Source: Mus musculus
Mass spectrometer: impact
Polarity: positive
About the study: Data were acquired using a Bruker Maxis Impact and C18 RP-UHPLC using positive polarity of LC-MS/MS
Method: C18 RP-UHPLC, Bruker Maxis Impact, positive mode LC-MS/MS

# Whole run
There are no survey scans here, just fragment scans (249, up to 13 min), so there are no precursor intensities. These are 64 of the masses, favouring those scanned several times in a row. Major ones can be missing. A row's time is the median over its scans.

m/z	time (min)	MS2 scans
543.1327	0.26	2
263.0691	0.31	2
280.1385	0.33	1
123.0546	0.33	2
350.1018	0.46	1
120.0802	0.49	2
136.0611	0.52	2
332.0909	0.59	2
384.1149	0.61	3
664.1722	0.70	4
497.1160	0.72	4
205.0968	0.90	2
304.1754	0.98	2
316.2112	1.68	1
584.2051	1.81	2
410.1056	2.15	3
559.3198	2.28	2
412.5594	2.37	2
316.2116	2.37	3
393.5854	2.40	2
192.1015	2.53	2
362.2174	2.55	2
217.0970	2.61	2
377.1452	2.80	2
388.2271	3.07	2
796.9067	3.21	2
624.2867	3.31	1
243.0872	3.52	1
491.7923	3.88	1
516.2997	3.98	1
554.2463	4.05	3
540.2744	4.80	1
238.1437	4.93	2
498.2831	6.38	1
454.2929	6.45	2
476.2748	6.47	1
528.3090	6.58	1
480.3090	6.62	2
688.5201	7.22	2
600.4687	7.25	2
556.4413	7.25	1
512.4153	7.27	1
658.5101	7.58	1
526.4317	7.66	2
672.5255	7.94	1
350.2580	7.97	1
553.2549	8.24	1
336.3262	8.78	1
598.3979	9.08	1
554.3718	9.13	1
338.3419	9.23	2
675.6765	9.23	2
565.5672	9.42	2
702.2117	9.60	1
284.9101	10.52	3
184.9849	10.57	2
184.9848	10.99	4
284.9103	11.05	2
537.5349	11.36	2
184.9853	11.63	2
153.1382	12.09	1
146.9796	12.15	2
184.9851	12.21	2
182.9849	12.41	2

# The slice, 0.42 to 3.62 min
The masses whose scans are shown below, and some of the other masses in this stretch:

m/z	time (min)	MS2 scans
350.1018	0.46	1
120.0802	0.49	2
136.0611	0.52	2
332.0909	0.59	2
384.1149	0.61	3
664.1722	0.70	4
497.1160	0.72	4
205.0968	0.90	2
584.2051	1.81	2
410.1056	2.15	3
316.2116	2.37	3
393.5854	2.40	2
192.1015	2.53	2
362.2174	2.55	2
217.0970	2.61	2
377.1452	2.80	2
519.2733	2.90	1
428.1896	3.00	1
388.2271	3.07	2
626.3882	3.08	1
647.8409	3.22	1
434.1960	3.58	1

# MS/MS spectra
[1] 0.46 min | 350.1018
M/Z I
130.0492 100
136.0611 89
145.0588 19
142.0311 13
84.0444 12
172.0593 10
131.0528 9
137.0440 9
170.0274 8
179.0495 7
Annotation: Fragments with one fitting formula: 130.0492 C5H8NO3+, 84.0444 C4H6NO+.

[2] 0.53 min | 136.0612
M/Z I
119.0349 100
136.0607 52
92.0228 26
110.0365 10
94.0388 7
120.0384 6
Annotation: Precursor loses NH3 to 119.0349. Ion formula C5H6N5+; adduct and structure open. This scan alone may not settle the call. Confidence 0.97.

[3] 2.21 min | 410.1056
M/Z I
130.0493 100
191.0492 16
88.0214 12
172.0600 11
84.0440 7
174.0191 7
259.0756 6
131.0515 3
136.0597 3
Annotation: Tentative composition C14H24N3O7S2+. Confidence 0.77. Class: Carboxylic acids and derivatives.
Structure candidates for C14H23N3O7S2 [M+H]+, most likely first:
  CSCSCC(NC(=O)CCC(NC(C)=O)C(=O)O)C(=O)NCC(=O)O (in silico) 0.12
  something else 0.88

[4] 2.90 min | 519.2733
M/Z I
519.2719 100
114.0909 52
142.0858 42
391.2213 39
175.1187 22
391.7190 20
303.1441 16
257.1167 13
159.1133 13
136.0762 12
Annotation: Fragments with one fitting formula: 142.0858 C7H12NO2+.

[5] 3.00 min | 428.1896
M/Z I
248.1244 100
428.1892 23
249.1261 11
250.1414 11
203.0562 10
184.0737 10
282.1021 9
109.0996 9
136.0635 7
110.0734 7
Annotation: Precursor loses C6H12O6 to 248.1244. Likely formula C18H31NO9 ([M+Na]+, ion C18H31NNaO9+). Confidence 0.88.

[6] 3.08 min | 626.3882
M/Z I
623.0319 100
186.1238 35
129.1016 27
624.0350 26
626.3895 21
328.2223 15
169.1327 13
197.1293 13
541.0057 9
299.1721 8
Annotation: Likely formula C29H51N7O8 ([M+H]+, ion C29H52N7O8+). Some main peaks are unassigned, so the spectrum may be mixed.

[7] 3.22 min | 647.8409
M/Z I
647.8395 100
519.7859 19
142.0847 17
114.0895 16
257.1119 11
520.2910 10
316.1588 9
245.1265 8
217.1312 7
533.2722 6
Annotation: No annotation.

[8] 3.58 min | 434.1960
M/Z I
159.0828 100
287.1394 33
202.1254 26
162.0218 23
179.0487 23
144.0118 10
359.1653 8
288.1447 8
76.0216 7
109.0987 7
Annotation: Likely formula C18H31N3O7S ([M+H]+, ion C18H32N3O7S+). This scan alone may not settle the call. Confidence 0.91.
Structure candidates for C18H31N3O7S [M+H]+, most likely first:
  CCCCCC(=O)CCSCC(NC(=O)CCC(N)C(=O)O)C(=O)NCC(=O)O (in silico) 0.19
  something else 0.81

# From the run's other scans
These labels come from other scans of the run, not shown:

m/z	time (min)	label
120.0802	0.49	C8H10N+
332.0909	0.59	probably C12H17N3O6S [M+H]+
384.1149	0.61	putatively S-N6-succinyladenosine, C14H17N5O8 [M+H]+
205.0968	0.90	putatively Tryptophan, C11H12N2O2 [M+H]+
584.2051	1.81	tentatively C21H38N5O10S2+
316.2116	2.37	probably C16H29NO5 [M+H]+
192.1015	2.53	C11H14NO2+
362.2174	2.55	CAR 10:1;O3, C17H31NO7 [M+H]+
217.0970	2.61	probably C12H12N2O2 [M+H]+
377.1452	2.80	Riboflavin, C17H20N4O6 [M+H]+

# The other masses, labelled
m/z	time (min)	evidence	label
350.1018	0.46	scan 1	unlabelled
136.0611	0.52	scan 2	probably C5H6N5+
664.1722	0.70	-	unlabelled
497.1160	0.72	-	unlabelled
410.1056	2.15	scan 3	tentatively C14H24N3O7S2+
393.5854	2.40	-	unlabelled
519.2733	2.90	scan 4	unlabelled
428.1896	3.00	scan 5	probably C18H31NO9 [M+Na]+
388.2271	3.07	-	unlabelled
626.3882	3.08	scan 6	probably C29H51N7O8 [M+H]+ (the spectrum may be mixed)
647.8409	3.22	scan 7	unlabelled
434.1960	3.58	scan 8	probably C18H31N3O7S [M+H]+